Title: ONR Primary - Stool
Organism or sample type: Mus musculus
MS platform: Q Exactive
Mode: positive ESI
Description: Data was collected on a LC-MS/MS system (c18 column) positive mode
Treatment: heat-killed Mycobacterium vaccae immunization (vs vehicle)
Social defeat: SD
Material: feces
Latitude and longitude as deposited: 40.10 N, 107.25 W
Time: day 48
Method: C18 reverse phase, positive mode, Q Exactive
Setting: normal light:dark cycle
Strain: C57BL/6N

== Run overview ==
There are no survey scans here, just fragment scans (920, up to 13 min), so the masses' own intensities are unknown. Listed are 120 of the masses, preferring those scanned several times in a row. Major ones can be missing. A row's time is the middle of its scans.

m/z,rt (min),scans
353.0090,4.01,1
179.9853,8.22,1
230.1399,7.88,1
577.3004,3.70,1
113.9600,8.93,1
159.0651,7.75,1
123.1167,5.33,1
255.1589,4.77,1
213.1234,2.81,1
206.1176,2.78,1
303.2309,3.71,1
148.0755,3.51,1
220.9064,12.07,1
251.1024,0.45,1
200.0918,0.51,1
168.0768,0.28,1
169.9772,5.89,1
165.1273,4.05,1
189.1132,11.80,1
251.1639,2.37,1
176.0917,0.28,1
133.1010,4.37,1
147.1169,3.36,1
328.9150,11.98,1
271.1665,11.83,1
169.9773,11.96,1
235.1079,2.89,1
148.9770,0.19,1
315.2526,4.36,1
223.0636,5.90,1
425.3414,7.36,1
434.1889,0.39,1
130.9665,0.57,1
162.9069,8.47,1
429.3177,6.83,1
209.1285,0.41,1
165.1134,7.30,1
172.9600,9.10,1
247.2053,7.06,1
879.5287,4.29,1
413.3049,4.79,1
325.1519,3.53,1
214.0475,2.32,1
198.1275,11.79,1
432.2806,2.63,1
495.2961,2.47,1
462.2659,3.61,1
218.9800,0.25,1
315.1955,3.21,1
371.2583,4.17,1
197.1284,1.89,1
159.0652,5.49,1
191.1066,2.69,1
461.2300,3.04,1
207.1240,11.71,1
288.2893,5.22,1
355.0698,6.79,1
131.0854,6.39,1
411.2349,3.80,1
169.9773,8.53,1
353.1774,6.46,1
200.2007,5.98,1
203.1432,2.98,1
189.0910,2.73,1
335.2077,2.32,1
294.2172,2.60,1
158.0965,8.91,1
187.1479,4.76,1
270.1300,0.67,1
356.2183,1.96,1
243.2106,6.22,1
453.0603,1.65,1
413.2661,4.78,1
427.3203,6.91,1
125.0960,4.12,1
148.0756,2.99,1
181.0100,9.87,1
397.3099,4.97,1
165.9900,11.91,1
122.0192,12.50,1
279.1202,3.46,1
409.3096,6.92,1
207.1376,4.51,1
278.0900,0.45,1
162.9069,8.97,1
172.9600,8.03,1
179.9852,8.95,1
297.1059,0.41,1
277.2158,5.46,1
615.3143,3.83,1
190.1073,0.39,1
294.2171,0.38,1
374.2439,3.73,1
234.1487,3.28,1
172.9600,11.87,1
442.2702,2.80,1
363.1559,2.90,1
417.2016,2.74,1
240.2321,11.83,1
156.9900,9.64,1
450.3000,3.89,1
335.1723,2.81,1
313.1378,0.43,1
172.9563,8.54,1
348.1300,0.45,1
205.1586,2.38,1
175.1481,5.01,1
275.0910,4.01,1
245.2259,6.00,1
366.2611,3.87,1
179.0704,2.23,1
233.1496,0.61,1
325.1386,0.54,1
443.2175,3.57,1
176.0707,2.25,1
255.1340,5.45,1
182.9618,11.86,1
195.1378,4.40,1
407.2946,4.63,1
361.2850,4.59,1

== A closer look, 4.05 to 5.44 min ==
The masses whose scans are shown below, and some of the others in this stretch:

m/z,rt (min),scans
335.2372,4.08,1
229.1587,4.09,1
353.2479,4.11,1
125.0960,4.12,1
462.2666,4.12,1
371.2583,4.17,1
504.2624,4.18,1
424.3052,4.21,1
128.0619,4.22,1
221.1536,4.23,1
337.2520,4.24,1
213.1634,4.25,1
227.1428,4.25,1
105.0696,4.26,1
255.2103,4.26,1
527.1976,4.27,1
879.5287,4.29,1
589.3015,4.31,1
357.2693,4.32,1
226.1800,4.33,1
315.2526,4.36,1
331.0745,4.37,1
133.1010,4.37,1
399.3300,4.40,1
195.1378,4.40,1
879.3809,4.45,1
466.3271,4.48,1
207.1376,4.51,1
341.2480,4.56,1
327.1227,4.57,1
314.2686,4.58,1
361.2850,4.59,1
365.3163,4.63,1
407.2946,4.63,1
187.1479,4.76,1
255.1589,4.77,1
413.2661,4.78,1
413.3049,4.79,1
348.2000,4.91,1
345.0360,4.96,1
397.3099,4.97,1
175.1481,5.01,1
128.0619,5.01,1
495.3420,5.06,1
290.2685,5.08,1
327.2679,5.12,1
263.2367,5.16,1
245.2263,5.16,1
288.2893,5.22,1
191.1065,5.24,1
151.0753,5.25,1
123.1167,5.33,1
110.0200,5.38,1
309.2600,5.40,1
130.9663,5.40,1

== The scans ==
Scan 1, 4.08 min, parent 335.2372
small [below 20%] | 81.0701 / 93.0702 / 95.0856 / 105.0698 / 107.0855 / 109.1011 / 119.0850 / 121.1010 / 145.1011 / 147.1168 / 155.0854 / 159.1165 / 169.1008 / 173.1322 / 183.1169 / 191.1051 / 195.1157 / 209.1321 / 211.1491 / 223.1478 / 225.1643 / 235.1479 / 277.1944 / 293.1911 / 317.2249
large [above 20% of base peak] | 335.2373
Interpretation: Ion formula probably C24H31O+.
Fragment ions:
81.0701 = C6H9+
93.0702 = C7H9+
95.0856 = C7H11+
105.0698 = C8H9+
107.0855 = C8H11+
109.1011 = C8H13+
119.0850 = C9H11+
121.1010 = C9H13+
145.1011 = C11H13+
147.1168 = C11H15+
155.0854 = C12H11+
159.1165 = C12H15+
169.1008 = C13H13+
173.1322 = C13H17+
183.1169 = C14H15+
209.1321 = C16H17+
211.1491 = C16H19+
223.1478 = C17H19+
225.1643 = C17H21+
235.1479 = C18H19+
277.1944 = C21H25+ loss of C3H6O
293.1911 = C21H25O+ loss of C3H6
335.2373 = C24H31O+ precursor

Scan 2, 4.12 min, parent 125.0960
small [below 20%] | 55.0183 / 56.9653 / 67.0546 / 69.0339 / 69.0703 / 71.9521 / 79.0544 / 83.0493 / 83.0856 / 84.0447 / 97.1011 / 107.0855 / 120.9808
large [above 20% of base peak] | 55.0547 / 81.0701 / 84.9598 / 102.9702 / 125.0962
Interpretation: Ion C8H13O+, likely [M+H]+ of C8H12O; structure open.

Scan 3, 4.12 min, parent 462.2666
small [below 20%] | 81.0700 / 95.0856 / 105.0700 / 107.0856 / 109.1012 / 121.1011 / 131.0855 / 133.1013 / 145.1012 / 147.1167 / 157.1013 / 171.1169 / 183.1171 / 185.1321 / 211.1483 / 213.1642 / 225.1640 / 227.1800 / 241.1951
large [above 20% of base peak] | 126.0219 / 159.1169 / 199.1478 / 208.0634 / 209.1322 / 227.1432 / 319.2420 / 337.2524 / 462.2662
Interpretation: Ion formula probably C26H40NO4S+.
Fragment ions:
81.0700 = C6H9+
95.0856 = C7H11+
105.0700 = C8H9+
107.0856 = C8H11+
109.1012 = C8H13+
121.1011 = C9H13+
126.0219 = C2H8NO3S+
131.0855 = C10H11+
133.1013 = C10H13+
145.1012 = C11H13+
147.1167 = C11H15+
157.1013 = C12H13+
159.1169 = C12H15+
171.1169 = C13H15+
183.1171 = C14H15+
185.1321 = C14H17+
199.1478 = C15H19+
208.0634 = C7H14NO4S+
209.1322 = C16H17+
211.1483 = C16H19+
213.1642 = C16H21+
225.1640 = C17H21+
227.1432 = C16H19O+
227.1800 = C17H23+
241.1951 = C18H25+
319.2420 = C24H31+
337.2524 = C24H33O+
462.2662 = C26H40NO4S+ precursor

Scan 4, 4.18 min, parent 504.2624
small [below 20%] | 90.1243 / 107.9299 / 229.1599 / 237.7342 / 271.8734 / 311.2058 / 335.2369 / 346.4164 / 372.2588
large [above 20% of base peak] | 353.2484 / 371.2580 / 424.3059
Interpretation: Ion formula C24H42NO8S+; adduct and structure open. This scan alone may not settle the call.

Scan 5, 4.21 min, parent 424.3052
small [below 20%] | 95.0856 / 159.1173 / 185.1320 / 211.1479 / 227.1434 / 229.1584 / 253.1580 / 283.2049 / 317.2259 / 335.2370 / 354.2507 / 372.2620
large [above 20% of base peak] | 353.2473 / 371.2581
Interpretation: Likely 3-Dehydrocholic acid, CC(CCC(=O)O)C1CCC2C3C(O)CC4CC(=O)CCC4(C)C3CC(O)C12C or a close isomer (C24H38O5, [M+NH4]+). Class: Steroids and steroid derivatives.
Possible structures for C24H38O5 [M+NH4]+ (probability):
3-Dehydrocholic acid, CC(CCC(=O)O)C1CCC2C3C(O)CC4CC(=O)CCC4(C)C3CC(O)C12C 39%
something else 61%
Fragment ions:
335.2370 = C24H31O+
353.2473 = C24H33O2+
371.2581 = C24H35O3+ loss of 2 H2O + NH3

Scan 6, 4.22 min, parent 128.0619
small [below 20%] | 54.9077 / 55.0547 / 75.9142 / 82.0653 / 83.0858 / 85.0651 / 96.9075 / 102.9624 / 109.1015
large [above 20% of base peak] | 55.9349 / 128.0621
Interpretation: Likely inorganic or metal-containing ion. This scan alone may not settle the call.

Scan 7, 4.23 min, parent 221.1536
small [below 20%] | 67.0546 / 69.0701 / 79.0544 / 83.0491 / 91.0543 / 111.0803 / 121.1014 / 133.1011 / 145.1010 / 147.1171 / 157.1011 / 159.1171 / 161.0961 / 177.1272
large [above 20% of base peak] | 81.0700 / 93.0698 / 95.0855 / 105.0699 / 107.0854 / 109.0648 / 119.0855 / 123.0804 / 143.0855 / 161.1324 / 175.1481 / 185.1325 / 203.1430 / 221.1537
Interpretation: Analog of Valerenic acid (CC(=CC1CCC(C)C2CCC(C)=C12)C(=O)O); mass difference -14.0157, -CH2. 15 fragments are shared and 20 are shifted. So [M+H]+ of C14H20O2. Reads as one CH2 fewer (demethylated form or lower homolog). The scaffold is a hypothesis.
Fragment ions:
67.0546 = C5H7+
69.0701 = C5H9+
79.0544 = C6H7+
81.0700 = C6H9+
83.0491 = C5H7O+
91.0543 = C7H7+
93.0698 = C7H9+
95.0855 = C7H11+
105.0699 = C8H9+
107.0854 = C8H11+
109.0648 = C7H9O+
111.0803 = C7H11O+
119.0855 = C9H11+
121.1014 = C9H13+
123.0804 = C8H11O+ loss of C6H10O
133.1011 = C10H13+ loss of C4H8O2
143.0855 = C11H11+
145.1010 = C11H13+ loss of C3H8O2
147.1171 = C11H15+ loss of C3H6O2
157.1011 = C12H13+
159.1171 = C12H15+ loss of C2H6O2
161.0961 = C11H13O+ loss of C3H8O
161.1324 = C12H17+ loss of C2H4O2
175.1481 = C13H19+ loss of CH2O2
185.1325 = C14H17+ loss of 2 H2O
203.1430 = C14H19O+ loss of H2O
221.1537 = C14H21O2+ precursor

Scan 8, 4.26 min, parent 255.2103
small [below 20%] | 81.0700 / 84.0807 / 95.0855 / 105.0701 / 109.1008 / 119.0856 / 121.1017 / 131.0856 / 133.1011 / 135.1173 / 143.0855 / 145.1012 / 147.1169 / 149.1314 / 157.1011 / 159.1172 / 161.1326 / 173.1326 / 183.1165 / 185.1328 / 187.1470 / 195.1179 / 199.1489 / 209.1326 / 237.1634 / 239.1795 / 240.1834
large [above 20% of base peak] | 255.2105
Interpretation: Losses from the precursor: C4H8 to 199.1489, C5H8 to 187.1470. Fragments with one fitting formula: 173.1326 C13H17+, 161.1326 C12H17+, 159.1172 C12H15+, 157.1011 C12H13+, 147.1169 C11H15+, 145.1012 C11H13+, 143.0855 C11H11+, 135.1173 C10H15+, 133.1011 C10H13+, 131.0856 C10H11+, 121.1017 C9H13+, 119.0856 C9H11+, 109.1008 C8H13+, 105.0701 C8H9+, 95.0855 C7H11+, 81.0700 C6H9+.

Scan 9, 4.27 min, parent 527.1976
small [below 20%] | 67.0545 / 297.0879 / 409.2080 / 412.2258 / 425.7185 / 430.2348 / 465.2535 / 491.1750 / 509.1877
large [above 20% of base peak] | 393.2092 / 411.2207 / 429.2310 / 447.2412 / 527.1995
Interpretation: Losses from the precursor: H2O to 509.1877, SO3 to 447.2412. Formula candidates: C25H36ClN2O6S+ 0.10.

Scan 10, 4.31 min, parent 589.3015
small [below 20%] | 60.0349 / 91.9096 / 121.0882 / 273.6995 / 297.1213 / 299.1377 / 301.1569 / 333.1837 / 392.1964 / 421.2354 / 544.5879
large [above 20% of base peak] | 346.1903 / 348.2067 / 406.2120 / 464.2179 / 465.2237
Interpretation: Ion C33H41N4O6+, likely [M+H]+ of C33H40N4O6; structure open. Class: Tetrapyrroles and derivatives.
Possible structures for C33H40N4O6 [M+H]+ (probability):
CC=C1C(=CC2=NC(=Cc3[nH]c(CC4NC(=O)C(CC)=C4C)c(C)c3CCC(=O)O)C(CCC(=O)O)=C2C)NC(=O)C1C (in silico) 10%
something else 90%
Fragment ions:
346.1903 = C22H24N3O+
348.2067 = C22H26N3O+
392.1964 = C23H26N3O3+
406.2120 = C24H28N3O3+
464.2179 = C26H30N3O5+

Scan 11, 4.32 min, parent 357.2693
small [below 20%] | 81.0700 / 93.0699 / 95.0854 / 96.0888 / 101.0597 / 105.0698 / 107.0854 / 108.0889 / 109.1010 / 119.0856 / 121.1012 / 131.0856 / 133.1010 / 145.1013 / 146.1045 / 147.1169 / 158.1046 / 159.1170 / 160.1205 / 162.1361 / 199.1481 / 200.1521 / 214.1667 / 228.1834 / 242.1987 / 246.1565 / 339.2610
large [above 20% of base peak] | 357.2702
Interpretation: Fragments with one fitting formula: 147.1169 C11H15+, 145.1013 C11H13+, 133.1010 C10H13+, 131.0856 C10H11+, 121.1012 C9H13+, 119.0856 C9H11+, 109.1010 C8H13+, 107.0854 C8H11+, 105.0698 C8H9+, 101.0597 C5H9O2+, 95.0854 C7H11+, 93.0699 C7H9+, 81.0700 C6H9+.

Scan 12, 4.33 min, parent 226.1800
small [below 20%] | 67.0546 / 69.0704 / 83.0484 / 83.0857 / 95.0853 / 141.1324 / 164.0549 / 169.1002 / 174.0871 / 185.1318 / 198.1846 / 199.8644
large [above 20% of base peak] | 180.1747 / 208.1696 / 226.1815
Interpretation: Ion C13H24NO2+, likely [M+H]+ of C13H23NO2; structure open.
Fragment ions:
67.0546 = C5H7+
69.0704 = C5H9+
83.0484 = C5H7O+
83.0857 = C6H11+
95.0853 = C7H11+
180.1747 = C12H22N+ loss of CH2O2
198.1846 = C12H24NO+ loss of CO
208.1696 = C13H22NO+ loss of H2O
226.1815 = C13H24NO2+ precursor

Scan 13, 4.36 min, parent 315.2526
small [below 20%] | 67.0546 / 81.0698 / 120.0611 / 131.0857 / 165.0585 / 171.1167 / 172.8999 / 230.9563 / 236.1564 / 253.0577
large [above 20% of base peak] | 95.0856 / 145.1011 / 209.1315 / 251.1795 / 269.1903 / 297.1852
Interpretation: Ion formula probably C18H35O4+. Another ion of the same compound would help confirm this.

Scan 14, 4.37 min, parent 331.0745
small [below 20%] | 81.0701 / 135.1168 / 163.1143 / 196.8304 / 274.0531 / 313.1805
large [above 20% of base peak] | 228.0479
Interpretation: Ion formula probably C16H15N2O4S+. Class: Carboxylic acids and derivatives.
Possible structures for C16H14N2O4S [M+H]+ (probability):
CC(C(=O)NCC(=O)O)c1ccc2oc(-c3cccs3)nc2c1 (in silico) 12%
something else 88%
Fragment ions:
228.0479 = C13H10NOS+
274.0531 = C14H12NO3S+ loss of C2H3NO

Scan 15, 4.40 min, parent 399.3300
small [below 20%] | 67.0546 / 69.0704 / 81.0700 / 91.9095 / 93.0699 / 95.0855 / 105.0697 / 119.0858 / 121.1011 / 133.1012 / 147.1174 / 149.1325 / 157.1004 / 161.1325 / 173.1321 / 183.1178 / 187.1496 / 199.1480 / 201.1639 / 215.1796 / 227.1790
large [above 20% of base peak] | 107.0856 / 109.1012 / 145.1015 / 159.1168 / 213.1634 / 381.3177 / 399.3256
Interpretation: Fragments with one fitting formula: 173.1321 C13H17+, 161.1325 C12H17+, 159.1168 C12H15+, 149.1325 C11H17+, 147.1174 C11H15+, 145.1015 C11H13+, 133.1012 C10H13+, 121.1011 C9H13+, 119.0858 C9H11+, 109.1012 C8H13+, 107.0856 C8H11+, 105.0697 C8H9+, 95.0855 C7H11+, 93.0699 C7H9+, 81.0700 C6H9+, 69.0704 C5H9+, 67.0546 C5H7+.

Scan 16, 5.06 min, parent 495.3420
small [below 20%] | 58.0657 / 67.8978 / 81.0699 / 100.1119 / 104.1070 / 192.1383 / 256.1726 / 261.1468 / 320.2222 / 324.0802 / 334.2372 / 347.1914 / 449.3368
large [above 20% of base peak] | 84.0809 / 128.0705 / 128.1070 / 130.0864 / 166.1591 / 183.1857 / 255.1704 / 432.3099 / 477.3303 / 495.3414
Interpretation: Ion formula C27H47N2O6+; adduct and structure open. Class: Carboxylic acids and derivatives.
Fragment ions:
58.0657 = C3H8N+
81.0699 = C6H9+
84.0809 = C5H10N+
100.1119 = C6H14N+
104.1070 = C5H14NO+
128.0705 = C6H10NO2+
128.1070 = C7H14NO+
130.0864 = C6H12NO2+
166.1591 = C11H20N+
183.1857 = C11H23N2+
192.1383 = C12H18NO+
255.1704 = C13H23N2O3+
320.2222 = C19H30NO3+
334.2372 = C20H32NO3+
432.3099 = C26H42NO4+ loss of CH5NO2
449.3368 = C26H45N2O4+ loss of CH2O2
495.3414 = C27H47N2O6+ precursor

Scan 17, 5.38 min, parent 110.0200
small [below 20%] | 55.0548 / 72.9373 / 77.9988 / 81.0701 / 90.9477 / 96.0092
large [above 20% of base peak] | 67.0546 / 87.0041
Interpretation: Likely inorganic or metal-containing ion. This scan alone may not settle the call.

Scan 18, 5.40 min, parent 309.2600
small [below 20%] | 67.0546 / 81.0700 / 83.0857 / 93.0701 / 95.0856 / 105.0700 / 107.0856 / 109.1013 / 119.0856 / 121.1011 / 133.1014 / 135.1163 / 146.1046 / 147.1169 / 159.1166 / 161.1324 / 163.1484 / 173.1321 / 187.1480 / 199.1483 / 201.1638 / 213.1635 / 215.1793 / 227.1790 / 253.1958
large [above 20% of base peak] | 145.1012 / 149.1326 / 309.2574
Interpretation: Fragments with one fitting formula: 163.1484 C12H19+, 149.1326 C11H17+, 121.1011 C9H13+, 109.1013 C8H13+, 107.0856 C8H11+, 105.0700 C8H9+, 95.0856 C7H11+, 93.0701 C7H9+, 83.0857 C6H11+, 81.0700 C6H9+.

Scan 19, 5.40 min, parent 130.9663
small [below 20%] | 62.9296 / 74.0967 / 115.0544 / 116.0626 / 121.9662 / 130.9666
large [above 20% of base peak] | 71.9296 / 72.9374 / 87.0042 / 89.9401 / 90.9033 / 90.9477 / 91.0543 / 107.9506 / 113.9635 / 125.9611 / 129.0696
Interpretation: Likely inorganic or metal-containing ion.

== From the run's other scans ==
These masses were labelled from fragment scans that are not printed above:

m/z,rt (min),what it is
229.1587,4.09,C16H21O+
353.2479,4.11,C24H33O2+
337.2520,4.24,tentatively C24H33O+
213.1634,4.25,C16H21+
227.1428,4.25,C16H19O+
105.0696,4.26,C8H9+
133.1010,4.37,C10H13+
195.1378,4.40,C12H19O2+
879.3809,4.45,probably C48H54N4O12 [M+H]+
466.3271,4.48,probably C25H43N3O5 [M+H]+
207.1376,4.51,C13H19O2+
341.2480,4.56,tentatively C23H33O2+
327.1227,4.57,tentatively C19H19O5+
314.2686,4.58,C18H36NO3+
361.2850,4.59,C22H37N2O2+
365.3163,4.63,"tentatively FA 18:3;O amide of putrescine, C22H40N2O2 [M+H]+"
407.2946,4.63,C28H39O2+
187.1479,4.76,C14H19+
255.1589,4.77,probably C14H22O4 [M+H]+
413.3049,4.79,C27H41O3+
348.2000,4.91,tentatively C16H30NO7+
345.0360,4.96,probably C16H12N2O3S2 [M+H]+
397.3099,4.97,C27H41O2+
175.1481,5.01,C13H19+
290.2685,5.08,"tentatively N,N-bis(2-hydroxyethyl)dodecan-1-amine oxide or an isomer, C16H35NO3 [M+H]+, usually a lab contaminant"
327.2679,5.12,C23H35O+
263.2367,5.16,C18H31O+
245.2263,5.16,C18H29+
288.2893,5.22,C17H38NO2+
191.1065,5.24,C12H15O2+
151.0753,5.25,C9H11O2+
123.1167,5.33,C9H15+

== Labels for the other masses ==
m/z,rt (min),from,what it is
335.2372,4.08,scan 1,tentatively C24H31O+
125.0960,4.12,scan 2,probably C8H12O [M+H]+
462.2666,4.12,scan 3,tentatively C26H40NO4S+
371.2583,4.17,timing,probably [M+H-2H2O]+ of the molecule that gives 424.3052 (likely 3-Dehydrocholic acid or an isomer)
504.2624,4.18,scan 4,probably C24H42NO8S+
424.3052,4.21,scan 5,"likely 3-Dehydrocholic acid or an isomer, C24H38O5 [M+NH4]+"
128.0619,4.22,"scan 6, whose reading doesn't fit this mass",not assigned
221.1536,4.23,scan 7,probably C14H20O2 [M+H]+
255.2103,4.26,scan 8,not assigned
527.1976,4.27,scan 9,not assigned
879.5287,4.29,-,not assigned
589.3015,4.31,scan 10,probably C33H40N4O6 [M+H]+
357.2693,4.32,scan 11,not assigned
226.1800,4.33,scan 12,probably C13H23NO2 [M+H]+
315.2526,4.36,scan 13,tentatively C18H35O4+
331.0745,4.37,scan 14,tentatively C16H15N2O4S+
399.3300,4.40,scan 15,not assigned
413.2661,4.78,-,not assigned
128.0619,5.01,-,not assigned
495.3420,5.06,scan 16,C27H47N2O6+
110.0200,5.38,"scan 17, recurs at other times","probably an inorganic or metal-containing ion (perhaps background, or a peak's tail)"
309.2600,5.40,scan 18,not assigned
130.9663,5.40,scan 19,probably an inorganic or metal-containing ion

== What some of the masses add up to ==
- At 4.21 min, 2 masses probably come from one molecule, likely 3-Dehydrocholic acid or an isomer (C24H38O5): 424.3052 [M+NH4]+ and 371.2583 [M+H-2H2O]+.